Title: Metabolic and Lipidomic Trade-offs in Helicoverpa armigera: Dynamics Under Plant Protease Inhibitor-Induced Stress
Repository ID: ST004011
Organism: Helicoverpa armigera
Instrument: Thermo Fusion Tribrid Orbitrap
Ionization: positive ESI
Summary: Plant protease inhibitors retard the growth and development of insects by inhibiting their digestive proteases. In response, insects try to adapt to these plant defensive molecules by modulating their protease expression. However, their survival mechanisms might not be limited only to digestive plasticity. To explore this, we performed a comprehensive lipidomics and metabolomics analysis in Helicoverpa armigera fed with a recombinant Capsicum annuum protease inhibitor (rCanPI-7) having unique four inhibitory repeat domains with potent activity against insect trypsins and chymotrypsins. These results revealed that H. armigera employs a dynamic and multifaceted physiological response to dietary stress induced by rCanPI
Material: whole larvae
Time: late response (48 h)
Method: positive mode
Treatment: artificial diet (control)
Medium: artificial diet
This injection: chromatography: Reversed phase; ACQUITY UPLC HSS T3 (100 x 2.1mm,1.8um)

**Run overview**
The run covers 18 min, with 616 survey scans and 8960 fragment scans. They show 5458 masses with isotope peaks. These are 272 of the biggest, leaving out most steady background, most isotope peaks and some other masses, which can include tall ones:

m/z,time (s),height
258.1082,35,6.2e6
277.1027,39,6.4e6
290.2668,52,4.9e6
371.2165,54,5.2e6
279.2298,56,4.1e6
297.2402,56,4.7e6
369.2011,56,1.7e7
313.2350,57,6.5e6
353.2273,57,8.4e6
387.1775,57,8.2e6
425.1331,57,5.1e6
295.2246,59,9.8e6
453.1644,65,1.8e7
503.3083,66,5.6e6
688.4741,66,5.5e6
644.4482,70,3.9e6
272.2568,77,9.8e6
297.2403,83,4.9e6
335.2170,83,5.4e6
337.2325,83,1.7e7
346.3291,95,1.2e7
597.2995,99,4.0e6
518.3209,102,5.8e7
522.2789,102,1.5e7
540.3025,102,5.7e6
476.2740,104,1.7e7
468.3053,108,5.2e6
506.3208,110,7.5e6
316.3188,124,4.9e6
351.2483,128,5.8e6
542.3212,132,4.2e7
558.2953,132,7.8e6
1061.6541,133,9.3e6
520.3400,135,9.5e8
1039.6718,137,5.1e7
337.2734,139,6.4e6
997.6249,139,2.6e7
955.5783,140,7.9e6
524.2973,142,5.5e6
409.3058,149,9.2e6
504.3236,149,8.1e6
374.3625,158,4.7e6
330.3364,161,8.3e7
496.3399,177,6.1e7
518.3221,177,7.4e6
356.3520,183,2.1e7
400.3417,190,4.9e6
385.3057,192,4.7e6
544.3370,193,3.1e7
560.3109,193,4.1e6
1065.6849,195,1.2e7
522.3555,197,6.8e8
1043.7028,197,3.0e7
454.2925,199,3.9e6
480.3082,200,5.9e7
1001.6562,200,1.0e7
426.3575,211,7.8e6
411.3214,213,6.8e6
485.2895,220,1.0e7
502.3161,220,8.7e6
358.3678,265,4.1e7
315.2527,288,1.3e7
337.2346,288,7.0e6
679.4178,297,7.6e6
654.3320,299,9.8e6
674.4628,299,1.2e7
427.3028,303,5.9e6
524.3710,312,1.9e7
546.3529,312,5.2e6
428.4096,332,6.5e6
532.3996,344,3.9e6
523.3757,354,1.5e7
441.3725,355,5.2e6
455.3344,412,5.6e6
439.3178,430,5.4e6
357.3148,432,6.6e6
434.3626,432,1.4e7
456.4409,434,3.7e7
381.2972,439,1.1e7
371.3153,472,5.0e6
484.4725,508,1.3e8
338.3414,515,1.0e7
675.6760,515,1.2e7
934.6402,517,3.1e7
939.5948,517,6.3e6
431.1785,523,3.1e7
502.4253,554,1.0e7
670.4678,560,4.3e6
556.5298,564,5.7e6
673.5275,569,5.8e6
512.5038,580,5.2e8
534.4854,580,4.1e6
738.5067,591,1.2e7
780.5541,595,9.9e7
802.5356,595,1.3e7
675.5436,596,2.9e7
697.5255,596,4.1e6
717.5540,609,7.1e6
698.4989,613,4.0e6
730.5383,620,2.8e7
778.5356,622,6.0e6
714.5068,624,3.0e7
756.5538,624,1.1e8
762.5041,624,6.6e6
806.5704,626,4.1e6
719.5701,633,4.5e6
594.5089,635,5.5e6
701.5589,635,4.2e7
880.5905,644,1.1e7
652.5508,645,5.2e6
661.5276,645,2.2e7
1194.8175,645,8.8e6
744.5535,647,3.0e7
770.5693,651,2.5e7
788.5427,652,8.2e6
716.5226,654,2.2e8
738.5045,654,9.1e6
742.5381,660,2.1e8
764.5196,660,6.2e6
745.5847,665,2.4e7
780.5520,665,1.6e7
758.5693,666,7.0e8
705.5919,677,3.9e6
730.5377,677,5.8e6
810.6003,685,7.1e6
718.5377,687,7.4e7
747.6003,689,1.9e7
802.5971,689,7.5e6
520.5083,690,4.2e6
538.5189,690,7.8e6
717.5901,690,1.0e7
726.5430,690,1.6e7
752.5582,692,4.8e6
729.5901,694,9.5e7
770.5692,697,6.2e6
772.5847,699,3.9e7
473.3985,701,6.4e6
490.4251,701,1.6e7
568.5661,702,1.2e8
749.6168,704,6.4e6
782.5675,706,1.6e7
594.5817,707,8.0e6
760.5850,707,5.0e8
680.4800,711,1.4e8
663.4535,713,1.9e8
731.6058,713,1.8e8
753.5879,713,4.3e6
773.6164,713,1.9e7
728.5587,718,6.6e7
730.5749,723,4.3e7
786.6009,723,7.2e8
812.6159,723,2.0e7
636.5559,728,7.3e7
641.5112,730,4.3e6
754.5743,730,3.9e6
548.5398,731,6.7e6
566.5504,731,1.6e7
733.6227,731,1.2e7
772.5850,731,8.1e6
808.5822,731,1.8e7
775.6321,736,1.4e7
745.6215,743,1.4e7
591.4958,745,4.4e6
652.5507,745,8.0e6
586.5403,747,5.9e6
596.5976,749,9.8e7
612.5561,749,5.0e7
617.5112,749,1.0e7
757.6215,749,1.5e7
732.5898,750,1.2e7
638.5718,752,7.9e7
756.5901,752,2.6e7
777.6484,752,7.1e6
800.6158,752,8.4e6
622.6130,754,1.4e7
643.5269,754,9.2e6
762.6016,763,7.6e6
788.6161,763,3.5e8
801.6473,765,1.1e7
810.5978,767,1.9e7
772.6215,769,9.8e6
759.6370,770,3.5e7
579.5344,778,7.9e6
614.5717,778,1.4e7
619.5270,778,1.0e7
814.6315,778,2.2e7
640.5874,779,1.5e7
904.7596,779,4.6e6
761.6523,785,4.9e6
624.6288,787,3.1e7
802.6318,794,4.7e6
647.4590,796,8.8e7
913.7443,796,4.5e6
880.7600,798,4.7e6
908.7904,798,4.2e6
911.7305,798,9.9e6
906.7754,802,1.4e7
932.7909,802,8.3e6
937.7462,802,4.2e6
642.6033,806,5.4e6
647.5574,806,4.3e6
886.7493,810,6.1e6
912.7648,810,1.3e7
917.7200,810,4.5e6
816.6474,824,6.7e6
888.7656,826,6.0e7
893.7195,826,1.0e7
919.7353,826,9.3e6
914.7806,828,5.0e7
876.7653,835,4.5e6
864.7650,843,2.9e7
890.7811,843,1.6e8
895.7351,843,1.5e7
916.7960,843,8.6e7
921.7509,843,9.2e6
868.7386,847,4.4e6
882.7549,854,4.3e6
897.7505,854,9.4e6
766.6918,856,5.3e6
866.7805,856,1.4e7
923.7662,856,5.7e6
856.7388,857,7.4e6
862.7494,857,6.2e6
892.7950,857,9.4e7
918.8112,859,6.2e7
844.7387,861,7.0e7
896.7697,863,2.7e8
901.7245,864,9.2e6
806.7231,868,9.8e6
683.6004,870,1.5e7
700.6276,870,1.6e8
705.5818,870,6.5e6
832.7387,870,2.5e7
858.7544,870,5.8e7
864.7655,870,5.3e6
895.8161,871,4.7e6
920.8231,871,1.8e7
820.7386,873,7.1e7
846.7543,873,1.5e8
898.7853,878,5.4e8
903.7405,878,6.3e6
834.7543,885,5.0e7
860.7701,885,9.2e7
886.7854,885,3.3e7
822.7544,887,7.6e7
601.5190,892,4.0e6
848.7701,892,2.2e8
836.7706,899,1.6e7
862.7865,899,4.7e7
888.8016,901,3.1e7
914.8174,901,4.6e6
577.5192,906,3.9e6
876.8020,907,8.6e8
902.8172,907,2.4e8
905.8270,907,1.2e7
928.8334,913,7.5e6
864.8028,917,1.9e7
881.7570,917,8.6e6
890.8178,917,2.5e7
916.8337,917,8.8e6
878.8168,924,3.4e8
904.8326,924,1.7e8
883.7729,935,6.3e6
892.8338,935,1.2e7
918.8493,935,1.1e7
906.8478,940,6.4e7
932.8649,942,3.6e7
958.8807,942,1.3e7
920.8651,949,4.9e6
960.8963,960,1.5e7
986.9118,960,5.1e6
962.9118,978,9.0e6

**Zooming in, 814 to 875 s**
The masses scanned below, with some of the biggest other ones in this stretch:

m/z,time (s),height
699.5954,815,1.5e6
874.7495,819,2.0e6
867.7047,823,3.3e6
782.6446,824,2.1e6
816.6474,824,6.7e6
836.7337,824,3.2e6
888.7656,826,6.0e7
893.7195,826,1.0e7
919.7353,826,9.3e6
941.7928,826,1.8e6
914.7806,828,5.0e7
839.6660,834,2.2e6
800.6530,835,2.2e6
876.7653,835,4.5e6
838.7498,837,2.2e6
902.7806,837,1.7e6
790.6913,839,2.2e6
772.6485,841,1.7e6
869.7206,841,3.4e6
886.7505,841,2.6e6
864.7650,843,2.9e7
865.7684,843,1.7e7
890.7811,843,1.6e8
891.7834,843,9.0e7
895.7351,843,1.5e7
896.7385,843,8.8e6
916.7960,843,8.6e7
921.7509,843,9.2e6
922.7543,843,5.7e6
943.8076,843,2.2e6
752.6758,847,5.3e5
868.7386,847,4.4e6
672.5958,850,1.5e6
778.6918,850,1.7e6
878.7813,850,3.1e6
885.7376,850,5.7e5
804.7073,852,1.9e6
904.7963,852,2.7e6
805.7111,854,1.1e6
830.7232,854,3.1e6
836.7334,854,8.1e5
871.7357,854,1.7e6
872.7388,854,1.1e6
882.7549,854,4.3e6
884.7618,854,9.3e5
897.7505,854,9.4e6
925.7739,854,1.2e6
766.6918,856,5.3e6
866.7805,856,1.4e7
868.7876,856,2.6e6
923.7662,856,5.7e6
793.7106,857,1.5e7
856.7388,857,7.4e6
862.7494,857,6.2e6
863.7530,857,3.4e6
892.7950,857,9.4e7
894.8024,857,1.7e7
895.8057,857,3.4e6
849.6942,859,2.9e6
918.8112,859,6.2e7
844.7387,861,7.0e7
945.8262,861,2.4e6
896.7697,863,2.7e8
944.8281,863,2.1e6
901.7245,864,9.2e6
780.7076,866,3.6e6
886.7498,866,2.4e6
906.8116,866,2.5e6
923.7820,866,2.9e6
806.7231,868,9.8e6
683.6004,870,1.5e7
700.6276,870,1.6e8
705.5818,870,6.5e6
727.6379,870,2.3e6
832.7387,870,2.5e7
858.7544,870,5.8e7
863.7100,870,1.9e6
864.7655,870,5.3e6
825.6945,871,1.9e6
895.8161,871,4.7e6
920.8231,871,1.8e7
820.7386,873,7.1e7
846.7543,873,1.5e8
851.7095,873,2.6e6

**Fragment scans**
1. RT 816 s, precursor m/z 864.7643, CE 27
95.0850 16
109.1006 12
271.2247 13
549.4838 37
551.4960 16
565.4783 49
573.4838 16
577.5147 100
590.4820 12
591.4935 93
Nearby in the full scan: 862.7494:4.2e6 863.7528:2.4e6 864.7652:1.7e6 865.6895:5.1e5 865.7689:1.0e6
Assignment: Ion formula probably C53H102NO7+.
Peak assignments:
- m/z 95.0850 C7H11+
- m/z 109.1006 C8H13+
- m/z 271.2247 C16H31O3+
- m/z 549.4838 C35H65O4+
- m/z 565.4783 C35H65O5+
- m/z 577.5147 C37H69O4+
- m/z 591.4935 C37H67O5+

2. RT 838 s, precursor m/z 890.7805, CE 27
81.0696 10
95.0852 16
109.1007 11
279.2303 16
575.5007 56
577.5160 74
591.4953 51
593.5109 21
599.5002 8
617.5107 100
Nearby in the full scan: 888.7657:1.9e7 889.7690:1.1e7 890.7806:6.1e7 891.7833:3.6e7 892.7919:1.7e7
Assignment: Level 3: C55H100O7 | [M+NH4]+ | TG 52:3;O or isomer. Sum composition; the individual chains are not resolved. Class: triacylglycerol.
Peak assignments:
- m/z 81.0696 C6H9+
- m/z 95.0852 C7H11+
- m/z 109.1007 C8H13+
- m/z 279.2303 C18H31O2+
- m/z 575.5007 C37H67O4+
- m/z 577.5160 C37H69O4+
- m/z 591.4953 C37H67O5+
- m/z 617.5107 C39H69O5+

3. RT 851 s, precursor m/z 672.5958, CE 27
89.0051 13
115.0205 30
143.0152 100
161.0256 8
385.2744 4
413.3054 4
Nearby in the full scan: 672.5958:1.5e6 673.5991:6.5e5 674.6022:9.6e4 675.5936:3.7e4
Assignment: Tentatively hexadecyl 3-(3-octadecoxy-3-oxopropyl)sulfanylpropanoate, CCCCCCCCCCCCCCCCCCOC(=O)CCSCCC(=O)OCCCCCCCCCCCCCCCC or a related isomer (C40H78O4S, [M+NH4]+). Confidence 0.55.
Peak assignments:
- m/z 89.0051 C3H5OS+
- m/z 115.0205 C5H7OS+
- m/z 143.0152 C6H7O2S+
- m/z 161.0256 C6H9O3S+

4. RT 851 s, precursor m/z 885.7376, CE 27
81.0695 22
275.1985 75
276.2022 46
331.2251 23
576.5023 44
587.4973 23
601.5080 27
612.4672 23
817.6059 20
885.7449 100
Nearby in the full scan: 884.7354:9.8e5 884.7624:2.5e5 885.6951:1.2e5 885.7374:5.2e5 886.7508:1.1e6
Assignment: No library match. No confident formula. Small ions: 81.0695 C6H9+.

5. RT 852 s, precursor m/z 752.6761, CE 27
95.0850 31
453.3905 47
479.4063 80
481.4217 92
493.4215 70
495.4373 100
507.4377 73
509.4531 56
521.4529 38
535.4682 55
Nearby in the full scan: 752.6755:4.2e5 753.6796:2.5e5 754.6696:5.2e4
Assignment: triacylglycerol; TG 43:1; C46H86O6; [M+NH4]+.
Peak assignments:
- m/z 95.0850 C7H11+
- m/z 453.3905 C28H53O4+
- m/z 479.4063 C30H55O4+
- m/z 481.4217 C30H57O4+
- m/z 493.4215 C31H57O4+
- m/z 495.4373 C31H59O4+
- m/z 507.4377 C32H59O4+
- m/z 509.4531 C32H61O4+
- m/z 521.4529 C33H61O4+
- m/z 535.4682 C34H63O4+

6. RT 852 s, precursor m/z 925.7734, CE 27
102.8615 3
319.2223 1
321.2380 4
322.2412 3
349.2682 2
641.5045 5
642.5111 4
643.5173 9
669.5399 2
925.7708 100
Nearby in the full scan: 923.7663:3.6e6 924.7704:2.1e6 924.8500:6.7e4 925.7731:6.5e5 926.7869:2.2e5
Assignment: Ion formula probably C57H104NaO7+. What was isolated is the M+2 isotope of that ion.

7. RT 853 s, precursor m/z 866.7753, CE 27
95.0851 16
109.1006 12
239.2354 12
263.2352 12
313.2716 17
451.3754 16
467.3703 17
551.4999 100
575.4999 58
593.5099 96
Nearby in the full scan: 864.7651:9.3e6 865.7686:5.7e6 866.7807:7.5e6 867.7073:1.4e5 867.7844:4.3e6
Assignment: Ion formula probably C53H102NO7+. What was isolated is the M+2 isotope of that ion. Confidence 0.63.

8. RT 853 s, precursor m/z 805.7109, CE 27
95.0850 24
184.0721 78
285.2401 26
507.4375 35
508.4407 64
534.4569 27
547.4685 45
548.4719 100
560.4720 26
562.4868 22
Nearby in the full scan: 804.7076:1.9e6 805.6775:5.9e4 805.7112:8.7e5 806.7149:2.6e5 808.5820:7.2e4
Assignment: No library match. No confident formula. Small ions: 95.0850 C7H11+.

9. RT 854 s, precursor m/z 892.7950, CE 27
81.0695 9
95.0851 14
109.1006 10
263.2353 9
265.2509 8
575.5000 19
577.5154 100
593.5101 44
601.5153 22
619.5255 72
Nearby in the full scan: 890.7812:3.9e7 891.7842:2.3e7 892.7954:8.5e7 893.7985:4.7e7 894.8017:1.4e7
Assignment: Likely formula C55H102O7 ([M+NH4]+, ion C55H106NO7+). Confidence 0.97. Likely class: Glycerolipids.
Peak assignments:
- m/z 81.0695 C6H9+
- m/z 95.0851 C7H11+
- m/z 109.1006 C8H13+
- m/z 263.2353 C18H31O+
- m/z 265.2509 C18H33O+
- m/z 575.5000 C37H67O4+
- m/z 577.5154 C37H69O4+
- m/z 593.5101 C37H69O5+
- m/z 619.5255 C39H71O5+

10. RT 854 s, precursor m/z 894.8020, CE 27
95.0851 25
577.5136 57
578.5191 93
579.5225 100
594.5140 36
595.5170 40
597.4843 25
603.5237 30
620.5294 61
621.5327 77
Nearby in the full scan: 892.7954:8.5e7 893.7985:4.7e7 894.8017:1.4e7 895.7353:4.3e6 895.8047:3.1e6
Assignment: The ion is C55H106NO7+. What was isolated is the M+2 isotope of that ion.

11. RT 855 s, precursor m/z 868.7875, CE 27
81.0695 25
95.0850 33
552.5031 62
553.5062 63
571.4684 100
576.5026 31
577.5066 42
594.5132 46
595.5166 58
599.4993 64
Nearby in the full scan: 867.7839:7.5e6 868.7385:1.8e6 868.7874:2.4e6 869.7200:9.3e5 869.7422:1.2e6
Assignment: Ion formula probably C53H104NO7+. What was isolated is the M+2 isotope of that ion.

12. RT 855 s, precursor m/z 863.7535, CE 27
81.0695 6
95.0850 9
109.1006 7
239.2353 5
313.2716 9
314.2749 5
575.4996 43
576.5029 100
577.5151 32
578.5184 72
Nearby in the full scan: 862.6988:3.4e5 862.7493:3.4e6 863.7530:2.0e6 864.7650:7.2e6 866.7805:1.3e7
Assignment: The ion is C53H100NO7+. What was isolated is the M+1 isotope of that ion.

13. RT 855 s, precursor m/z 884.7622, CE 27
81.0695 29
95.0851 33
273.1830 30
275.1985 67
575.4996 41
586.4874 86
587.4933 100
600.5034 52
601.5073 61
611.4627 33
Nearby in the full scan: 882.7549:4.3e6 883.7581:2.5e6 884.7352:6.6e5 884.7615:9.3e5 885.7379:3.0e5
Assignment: The ion is C56H100NO6+. Confidence 0.91. Likely class: Glycerolipids. What was isolated is the M+2 isotope of that ion.

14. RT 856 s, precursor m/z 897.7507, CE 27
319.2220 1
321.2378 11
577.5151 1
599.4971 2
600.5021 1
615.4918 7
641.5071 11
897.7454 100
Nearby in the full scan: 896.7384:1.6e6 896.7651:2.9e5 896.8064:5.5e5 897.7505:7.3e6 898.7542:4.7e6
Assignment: Comes out with scan 9, and the two masses fit one molecule, C55H102O7, as [M+NH4]+ there and [M+Na]+ here. The ion is then C55H102NaO7+.
Peak assignments:
- m/z 319.2220 C18H32NaO3+
- m/z 321.2378 C18H34NaO3+
- m/z 599.4971 C37H68NaO4+
- m/z 615.4918 C37H68NaO5+
- m/z 641.5071 C39H70NaO5+
- m/z 897.7454 precursor

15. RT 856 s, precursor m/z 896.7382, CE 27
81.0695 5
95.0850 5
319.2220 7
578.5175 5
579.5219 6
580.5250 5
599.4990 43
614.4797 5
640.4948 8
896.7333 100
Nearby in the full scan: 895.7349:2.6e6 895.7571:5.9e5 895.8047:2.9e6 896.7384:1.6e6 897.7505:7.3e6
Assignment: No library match. No confident formula. Small ions: 95.0850 C7H11+, 81.0695 C6H9+.

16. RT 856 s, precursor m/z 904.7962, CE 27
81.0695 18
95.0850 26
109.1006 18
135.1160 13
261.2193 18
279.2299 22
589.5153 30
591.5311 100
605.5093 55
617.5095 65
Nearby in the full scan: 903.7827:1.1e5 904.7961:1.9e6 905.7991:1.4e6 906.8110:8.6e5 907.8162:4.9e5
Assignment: Likely formula C56H102O7 ([M+NH4]+, ion C56H106NO7+). Confidence 0.97. Likely class: Glycerolipids.
Peak assignments:
- m/z 81.0695 C6H9+
- m/z 95.0850 C7H11+
- m/z 109.1006 C8H13+
- m/z 135.1160 C10H15+
- m/z 261.2193 C18H29O+
- m/z 279.2299 C18H31O2+
- m/z 589.5153 C38H69O4+
- m/z 591.5311 C38H71O4+
- m/z 605.5093 C38H69O5+
- m/z 617.5095 C39H69O5+

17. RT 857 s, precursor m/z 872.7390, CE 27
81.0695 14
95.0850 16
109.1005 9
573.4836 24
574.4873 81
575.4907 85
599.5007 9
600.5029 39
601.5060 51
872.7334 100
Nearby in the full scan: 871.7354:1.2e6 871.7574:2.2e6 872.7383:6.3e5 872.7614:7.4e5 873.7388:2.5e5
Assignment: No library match. No confident formula. Small ions: 109.1005 C8H13+, 95.0850 C7H11+, 81.0695 C6H9+. The spectrum may be mixed.

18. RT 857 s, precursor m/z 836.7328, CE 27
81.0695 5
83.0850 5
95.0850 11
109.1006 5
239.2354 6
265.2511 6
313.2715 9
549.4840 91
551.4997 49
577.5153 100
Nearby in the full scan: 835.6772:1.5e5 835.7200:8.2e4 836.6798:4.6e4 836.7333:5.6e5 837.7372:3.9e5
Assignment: Ion formula probably C51H98NO7+. Confidence 0.67.
Peak assignments:
- m/z 81.0695 C6H9+
- m/z 83.0850 C6H11+
- m/z 95.0850 C7H11+
- m/z 109.1006 C8H13+
- m/z 239.2354 C16H31O+
- m/z 265.2511 C18H33O+
- m/z 313.2715 C19H37O3+
- m/z 549.4840 C35H65O4+
- m/z 551.4997 C35H67O4+
- m/z 577.5153 C37H69O4+

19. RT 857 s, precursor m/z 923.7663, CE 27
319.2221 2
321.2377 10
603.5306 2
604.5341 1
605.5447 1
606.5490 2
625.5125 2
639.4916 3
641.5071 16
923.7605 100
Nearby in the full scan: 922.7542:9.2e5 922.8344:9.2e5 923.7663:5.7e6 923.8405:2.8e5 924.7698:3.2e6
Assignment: Ion formula probably C57H104NaO7+.
Peak assignments:
- m/z 319.2221 C18H32NaO3+
- m/z 321.2377 C18H34NaO3+
- m/z 625.5125 C39H70NaO4+
- m/z 639.4916 C39H68NaO5+
- m/z 641.5071 C39H70NaO5+
- m/z 923.7605 precursor

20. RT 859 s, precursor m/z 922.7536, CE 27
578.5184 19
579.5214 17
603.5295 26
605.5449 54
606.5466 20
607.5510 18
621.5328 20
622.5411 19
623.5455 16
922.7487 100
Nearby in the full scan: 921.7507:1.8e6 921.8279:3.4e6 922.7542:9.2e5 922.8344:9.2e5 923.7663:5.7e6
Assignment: Ion formula probably C57H102NaO7+. What was isolated is the M+1 isotope of that ion.

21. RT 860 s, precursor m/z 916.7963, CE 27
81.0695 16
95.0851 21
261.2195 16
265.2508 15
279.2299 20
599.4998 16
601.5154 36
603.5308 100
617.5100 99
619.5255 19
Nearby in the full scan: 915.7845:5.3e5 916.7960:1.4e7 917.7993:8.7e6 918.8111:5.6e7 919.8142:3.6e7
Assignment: Ion formula probably C57H106NO7+.
Peak assignments:
- m/z 81.0695 C6H9+
- m/z 95.0851 C7H11+
- m/z 261.2195 C18H29O+
- m/z 265.2508 C18H33O+
- m/z 279.2299 C18H31O2+
- m/z 599.4998 C39H67O4+
- m/z 601.5154 C39H69O4+
- m/z 603.5308 C39H71O4+
- m/z 617.5100 C39H69O5+
- m/z 619.5255 C39H71O5+

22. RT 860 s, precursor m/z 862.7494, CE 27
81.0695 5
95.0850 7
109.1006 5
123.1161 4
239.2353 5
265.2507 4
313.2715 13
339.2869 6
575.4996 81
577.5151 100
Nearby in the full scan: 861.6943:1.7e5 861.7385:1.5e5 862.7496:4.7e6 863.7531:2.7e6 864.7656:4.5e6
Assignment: Likely formula C53H96O7 ([M+NH4]+, ion C53H100NO7+). Confidence 0.94. Likely class: Glycerolipids.
Peak assignments:
- m/z 81.0695 C6H9+
- m/z 95.0850 C7H11+
- m/z 109.1006 C8H13+
- m/z 123.1161 C9H15+
- m/z 239.2353 C16H31O+
- m/z 313.2715 C19H37O3+
- m/z 339.2869 C21H39O3+
- m/z 575.4996 C37H67O4+
- m/z 577.5151 C37H69O4+

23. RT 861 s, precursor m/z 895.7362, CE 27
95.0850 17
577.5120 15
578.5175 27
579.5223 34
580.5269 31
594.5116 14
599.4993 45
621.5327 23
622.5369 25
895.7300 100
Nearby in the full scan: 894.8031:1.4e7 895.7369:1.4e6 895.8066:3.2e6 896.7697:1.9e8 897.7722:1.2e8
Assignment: This mass peaks at the same time as that of scan 2, and together they fit one molecule, C55H100O7, as [M+NH4]+ there and [M+Na]+ here. So this ion is probably C55H100NaO7+.

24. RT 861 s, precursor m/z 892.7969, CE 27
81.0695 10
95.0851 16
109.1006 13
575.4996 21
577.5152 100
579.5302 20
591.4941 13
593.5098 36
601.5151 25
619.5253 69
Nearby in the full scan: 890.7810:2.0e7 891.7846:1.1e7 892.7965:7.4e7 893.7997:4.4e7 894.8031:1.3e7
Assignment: Likely formula C55H102O7 ([M+NH4]+, ion C55H106NO7+). Confidence 0.97. Likely class: Glycerolipids.
Peak assignments:
- m/z 81.0695 C6H9+
- m/z 95.0851 C7H11+
- m/z 109.1006 C8H13+
- m/z 575.4996 C37H67O4+
- m/z 577.5152 C37H69O4+
- m/z 579.5302 C37H71O4+
- m/z 591.4941 C37H67O5+
- m/z 593.5098 C37H69O5+
- m/z 619.5253 C39H71O5+

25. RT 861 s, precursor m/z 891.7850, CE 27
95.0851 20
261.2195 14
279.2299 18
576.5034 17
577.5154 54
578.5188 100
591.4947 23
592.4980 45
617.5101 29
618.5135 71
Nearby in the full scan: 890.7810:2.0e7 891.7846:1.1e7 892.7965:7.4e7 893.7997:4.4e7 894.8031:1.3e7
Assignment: The ion is C55H104NO7+. What was isolated is the M+1 isotope of that ion.

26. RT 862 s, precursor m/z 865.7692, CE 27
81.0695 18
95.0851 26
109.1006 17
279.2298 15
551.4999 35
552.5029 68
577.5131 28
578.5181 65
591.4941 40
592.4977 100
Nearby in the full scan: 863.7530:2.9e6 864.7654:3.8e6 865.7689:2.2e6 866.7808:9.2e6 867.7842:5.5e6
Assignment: The ion is C53H102NO7+. What was isolated is the M+1 isotope of that ion.

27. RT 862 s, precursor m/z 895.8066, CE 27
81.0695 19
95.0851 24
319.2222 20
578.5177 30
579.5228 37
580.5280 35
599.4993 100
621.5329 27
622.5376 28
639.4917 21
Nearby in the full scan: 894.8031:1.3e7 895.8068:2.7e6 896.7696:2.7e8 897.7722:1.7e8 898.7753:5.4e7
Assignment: Ion formula probably C54H107N2O7+. This ion alone may not settle the call. Confidence 0.81.
Peak assignments:
- m/z 81.0695 C6H9+
- m/z 95.0851 C7H11+
- m/z 319.2222 C15H31N2O5+
- m/z 580.5280 C36H70NO4+
- m/z 622.5376 C38H72NO5+

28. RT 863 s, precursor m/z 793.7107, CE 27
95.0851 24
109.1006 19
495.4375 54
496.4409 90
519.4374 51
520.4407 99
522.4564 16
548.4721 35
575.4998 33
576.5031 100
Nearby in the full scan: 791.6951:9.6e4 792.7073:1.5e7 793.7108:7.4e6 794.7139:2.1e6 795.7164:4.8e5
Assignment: The ion is C49H94NO6+. What was isolated is the M+1 isotope of that ion.

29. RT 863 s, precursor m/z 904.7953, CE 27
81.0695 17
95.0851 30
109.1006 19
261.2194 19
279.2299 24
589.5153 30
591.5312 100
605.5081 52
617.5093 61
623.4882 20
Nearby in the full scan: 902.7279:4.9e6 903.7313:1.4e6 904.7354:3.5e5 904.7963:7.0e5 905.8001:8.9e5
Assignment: Likely formula C56H102O7 ([M+NH4]+, ion C56H106NO7+). Confidence 0.97. Likely class: Glycerolipids.
Peak assignments:
- m/z 81.0695 C6H9+
- m/z 95.0851 C7H11+
- m/z 109.1006 C8H13+
- m/z 261.2194 C18H29O+
- m/z 279.2299 C18H31O2+
- m/z 589.5153 C38H69O4+
- m/z 591.5312 C38H71O4+
- m/z 605.5081 C38H69O5+
- m/z 617.5093 C39H69O5+

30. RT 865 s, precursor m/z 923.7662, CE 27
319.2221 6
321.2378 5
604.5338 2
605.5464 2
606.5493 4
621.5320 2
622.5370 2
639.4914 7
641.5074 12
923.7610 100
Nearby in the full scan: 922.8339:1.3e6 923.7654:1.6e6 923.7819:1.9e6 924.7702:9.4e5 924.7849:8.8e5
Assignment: Ion formula probably C57H104NaO7+. The spectrum may be mixed.
Peak assignments:
- m/z 319.2221 C18H32NaO3+
- m/z 321.2378 C18H34NaO3+
- m/z 639.4914 C39H68NaO5+
- m/z 923.7610 precursor

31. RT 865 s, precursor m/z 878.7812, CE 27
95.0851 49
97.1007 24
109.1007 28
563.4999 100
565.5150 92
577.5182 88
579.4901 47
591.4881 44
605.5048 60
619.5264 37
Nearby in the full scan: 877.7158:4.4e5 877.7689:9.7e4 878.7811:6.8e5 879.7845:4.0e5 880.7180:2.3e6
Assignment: Likely formula C54H100O7 ([M+NH4]+, ion C54H104NO7+). Confidence 0.90. Likely class: Glycerolipids.
Peak assignments:
- m/z 95.0851 C7H11+
- m/z 97.1007 C7H13+
- m/z 109.1007 C8H13+
- m/z 563.4999 C36H67O4+
- m/z 565.5150 C36H69O4+
- m/z 577.5182 C37H69O4+
- m/z 619.5264 C39H71O5+

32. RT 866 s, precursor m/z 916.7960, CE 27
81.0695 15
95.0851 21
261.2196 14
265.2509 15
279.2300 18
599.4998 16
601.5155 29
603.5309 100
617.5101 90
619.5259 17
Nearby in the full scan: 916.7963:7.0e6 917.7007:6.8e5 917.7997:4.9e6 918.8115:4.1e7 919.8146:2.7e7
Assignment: Ion formula probably C57H106NO7+.
Peak assignments:
- m/z 81.0695 C6H9+
- m/z 95.0851 C7H11+
- m/z 261.2196 C18H29O+
- m/z 265.2509 C18H33O+
- m/z 279.2300 C18H31O2+
- m/z 599.4998 C39H67O4+
- m/z 601.5155 C39H69O4+
- m/z 603.5309 C39H71O4+
- m/z 617.5101 C39H69O5+
- m/z 619.5259 C39H71O5+

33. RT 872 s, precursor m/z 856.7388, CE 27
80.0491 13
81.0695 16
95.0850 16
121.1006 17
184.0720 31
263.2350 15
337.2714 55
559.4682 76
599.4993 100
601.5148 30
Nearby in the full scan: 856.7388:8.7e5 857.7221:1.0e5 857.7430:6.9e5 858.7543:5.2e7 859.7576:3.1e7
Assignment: Lipid: TG 51:5 (C54H94O6, [M+NH4]+).
Peak assignments:
- m/z 80.0491 C5H6N+
- m/z 81.0695 C6H9+
- m/z 95.0850 C7H11+
- m/z 121.1006 C9H13+
- m/z 263.2350 C18H31O+
- m/z 337.2714 C21H37O3+
- m/z 559.4682 C36H63O4+
- m/z 599.4993 C39H67O4+
- m/z 601.5148 C39H69O4+

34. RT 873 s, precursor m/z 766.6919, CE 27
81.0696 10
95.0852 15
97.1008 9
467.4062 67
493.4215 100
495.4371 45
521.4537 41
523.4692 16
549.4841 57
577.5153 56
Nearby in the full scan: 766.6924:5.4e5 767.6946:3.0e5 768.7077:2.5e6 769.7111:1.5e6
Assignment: triacylglycerol; TG 44:1; C47H88O6; [M+NH4]+.
Peak assignments:
- m/z 81.0696 C6H9+
- m/z 95.0852 C7H11+
- m/z 97.1008 C7H13+
- m/z 467.4062 C29H55O4+
- m/z 493.4215 C31H57O4+
- m/z 495.4371 C31H59O4+
- m/z 521.4537 C33H61O4+
- m/z 523.4692 C33H63O4+
- m/z 549.4841 C35H65O4+
- m/z 577.5153 C37H69O4+

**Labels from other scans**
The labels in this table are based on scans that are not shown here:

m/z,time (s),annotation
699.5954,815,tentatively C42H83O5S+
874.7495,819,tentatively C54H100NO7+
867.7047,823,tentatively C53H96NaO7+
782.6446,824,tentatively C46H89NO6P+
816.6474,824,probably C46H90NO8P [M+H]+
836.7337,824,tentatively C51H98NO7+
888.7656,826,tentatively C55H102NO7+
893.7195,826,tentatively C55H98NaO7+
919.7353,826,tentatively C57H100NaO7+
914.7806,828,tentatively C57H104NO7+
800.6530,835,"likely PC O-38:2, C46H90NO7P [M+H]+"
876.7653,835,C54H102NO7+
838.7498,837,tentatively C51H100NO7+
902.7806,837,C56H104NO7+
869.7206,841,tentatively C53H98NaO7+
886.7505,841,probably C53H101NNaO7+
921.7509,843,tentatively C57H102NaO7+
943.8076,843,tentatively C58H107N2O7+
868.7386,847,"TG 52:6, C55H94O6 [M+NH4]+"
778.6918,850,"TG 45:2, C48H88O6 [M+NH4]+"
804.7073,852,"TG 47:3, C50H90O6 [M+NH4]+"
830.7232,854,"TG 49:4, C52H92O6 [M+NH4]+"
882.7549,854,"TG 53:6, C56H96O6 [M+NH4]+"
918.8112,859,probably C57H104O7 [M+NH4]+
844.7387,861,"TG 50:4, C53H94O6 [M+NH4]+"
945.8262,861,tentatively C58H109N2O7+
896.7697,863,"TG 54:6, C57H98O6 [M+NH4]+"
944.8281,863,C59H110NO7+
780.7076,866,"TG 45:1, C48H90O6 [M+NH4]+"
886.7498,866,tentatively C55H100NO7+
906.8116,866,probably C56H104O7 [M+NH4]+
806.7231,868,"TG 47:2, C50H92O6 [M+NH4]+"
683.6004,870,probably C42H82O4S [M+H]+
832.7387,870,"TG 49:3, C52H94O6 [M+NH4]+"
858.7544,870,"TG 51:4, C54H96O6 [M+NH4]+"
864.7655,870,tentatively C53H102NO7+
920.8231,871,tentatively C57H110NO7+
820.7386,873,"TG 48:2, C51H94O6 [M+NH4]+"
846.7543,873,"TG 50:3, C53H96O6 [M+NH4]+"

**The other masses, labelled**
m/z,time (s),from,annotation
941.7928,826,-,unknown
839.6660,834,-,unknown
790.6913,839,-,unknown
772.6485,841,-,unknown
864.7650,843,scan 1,tentatively C53H102NO7+
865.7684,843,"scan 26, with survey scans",probably an isotope peak of 864.7650
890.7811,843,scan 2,"tentatively TG 52:3;O or an isomer, C55H100O7 [M+NH4]+"
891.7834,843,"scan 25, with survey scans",probably an isotope peak of 890.7811
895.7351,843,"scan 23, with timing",probably [M+Na]+ of the molecule that gives 890.7811 (tentatively TG 52:3;O or an isomer)
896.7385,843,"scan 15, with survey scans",probably an isotope peak of 895.7351
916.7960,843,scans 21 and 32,tentatively C57H106NO7+
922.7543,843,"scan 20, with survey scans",probably an isotope peak of 921.7509
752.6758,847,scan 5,"TG 43:1, C46H86O6 [M+NH4]+"
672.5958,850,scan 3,"tentatively hexadecyl 3-(3-octadecoxy-3-oxopropyl)sulfanylpropanoate or an isomer, C40H78O4S [M+NH4]+"
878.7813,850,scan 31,probably C54H100O7 [M+NH4]+
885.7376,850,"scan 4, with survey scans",probably an isotope peak of 884.7350
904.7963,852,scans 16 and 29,probably C56H102O7 [M+NH4]+
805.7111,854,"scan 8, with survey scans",probably an isotope peak of 804.7073
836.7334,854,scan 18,tentatively C51H98NO7+
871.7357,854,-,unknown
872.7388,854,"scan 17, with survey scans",probably an isotope peak of 871.7357
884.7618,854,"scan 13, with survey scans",probably an isotope peak of 882.7549
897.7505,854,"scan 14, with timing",probably [M+Na]+ of the molecule that gives 892.7950 (C55H102O7)
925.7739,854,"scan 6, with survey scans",probably an isotope peak of 923.7662
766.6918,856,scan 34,"TG 44:1, C47H88O6 [M+NH4]+"
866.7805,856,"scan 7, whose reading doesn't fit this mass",unknown
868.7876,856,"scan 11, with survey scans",probably an isotope peak of 866.7805
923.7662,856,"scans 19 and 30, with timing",probably [M+Na]+ of the molecule that gives 918.8112 (C57H104O7)
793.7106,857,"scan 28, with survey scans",probably an isotope peak of 792.7072
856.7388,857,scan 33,"TG 51:5, C54H94O6 [M+NH4]+"
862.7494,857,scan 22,probably C53H96O7 [M+NH4]+
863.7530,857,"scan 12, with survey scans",probably an isotope peak of 862.7494
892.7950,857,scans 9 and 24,probably C55H102O7 [M+NH4]+
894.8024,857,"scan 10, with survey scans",probably an isotope peak of 892.7950
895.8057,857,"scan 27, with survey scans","probably an isotope peak of 892.7950, and not the ion that its scan alone suggests"
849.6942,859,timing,probably [M+Na]+ of the molecule that gives 844.7387 (TG 50:4)
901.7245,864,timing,probably [M+Na]+ of the molecule that gives 896.7697 (TG 54:6)
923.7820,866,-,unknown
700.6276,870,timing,probably [M+NH4]+ of the molecule that gives 683.6004 (C42H82O4S)
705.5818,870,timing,probably [M+Na]+ of the molecule that gives 683.6004 (C42H82O4S)
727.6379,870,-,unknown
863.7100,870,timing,probably [M+Na]+ of the molecule that gives 858.7544 (TG 51:4)
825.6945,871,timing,probably [M+Na]+ of the molecule that gives 820.7386 (TG 48:2)
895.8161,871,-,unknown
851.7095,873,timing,probably [M+Na]+ of the molecule that gives 846.7543 (TG 50:3)

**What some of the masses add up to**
- At 843 s, 2 masses probably come from one molecule, tentatively TG 52:3;O or an isomer (C55H100O7): 890.7811 [M+NH4]+ and 895.7351 [M+Na]+.
- At 857 s, 2 masses probably come from one molecule, C55H102O7: 892.7950 [M+NH4]+ and 897.7505 [M+Na]+.
- At 859 s, 2 masses probably come from one molecule, C57H104O7: 918.8112 [M+NH4]+ and 923.7662 [M+Na]+.
- At 861 s, 2 masses probably come from one molecule, TG 50:4 (C53H94O6): 844.7387 [M+NH4]+ and 849.6942 [M+Na]+.
- At 863 s, 2 masses probably come from one molecule, TG 54:6 (C57H98O6): 896.7697 [M+NH4]+ and 901.7245 [M+Na]+.
- At 870 s, 2 masses probably come from one molecule, TG 51:4 (C54H96O6): 858.7544 [M+NH4]+ and 863.7100 [M+Na]+.
- At 870 s, 3 masses probably come from one molecule, C42H82O4S: 683.6004 [M+H]+, 705.5818 [M+Na]+ and 700.6276 [M+NH4]+.
- At 873 s, 2 masses probably come from one molecule, TG 50:3 (C53H96O6): 846.7543 [M+NH4]+ and 851.7095 [M+Na]+.
- At 873 s, 2 masses probably come from one molecule, TG 48:2 (C51H94O6): 820.7386 [M+NH4]+ and 825.6945 [M+Na]+.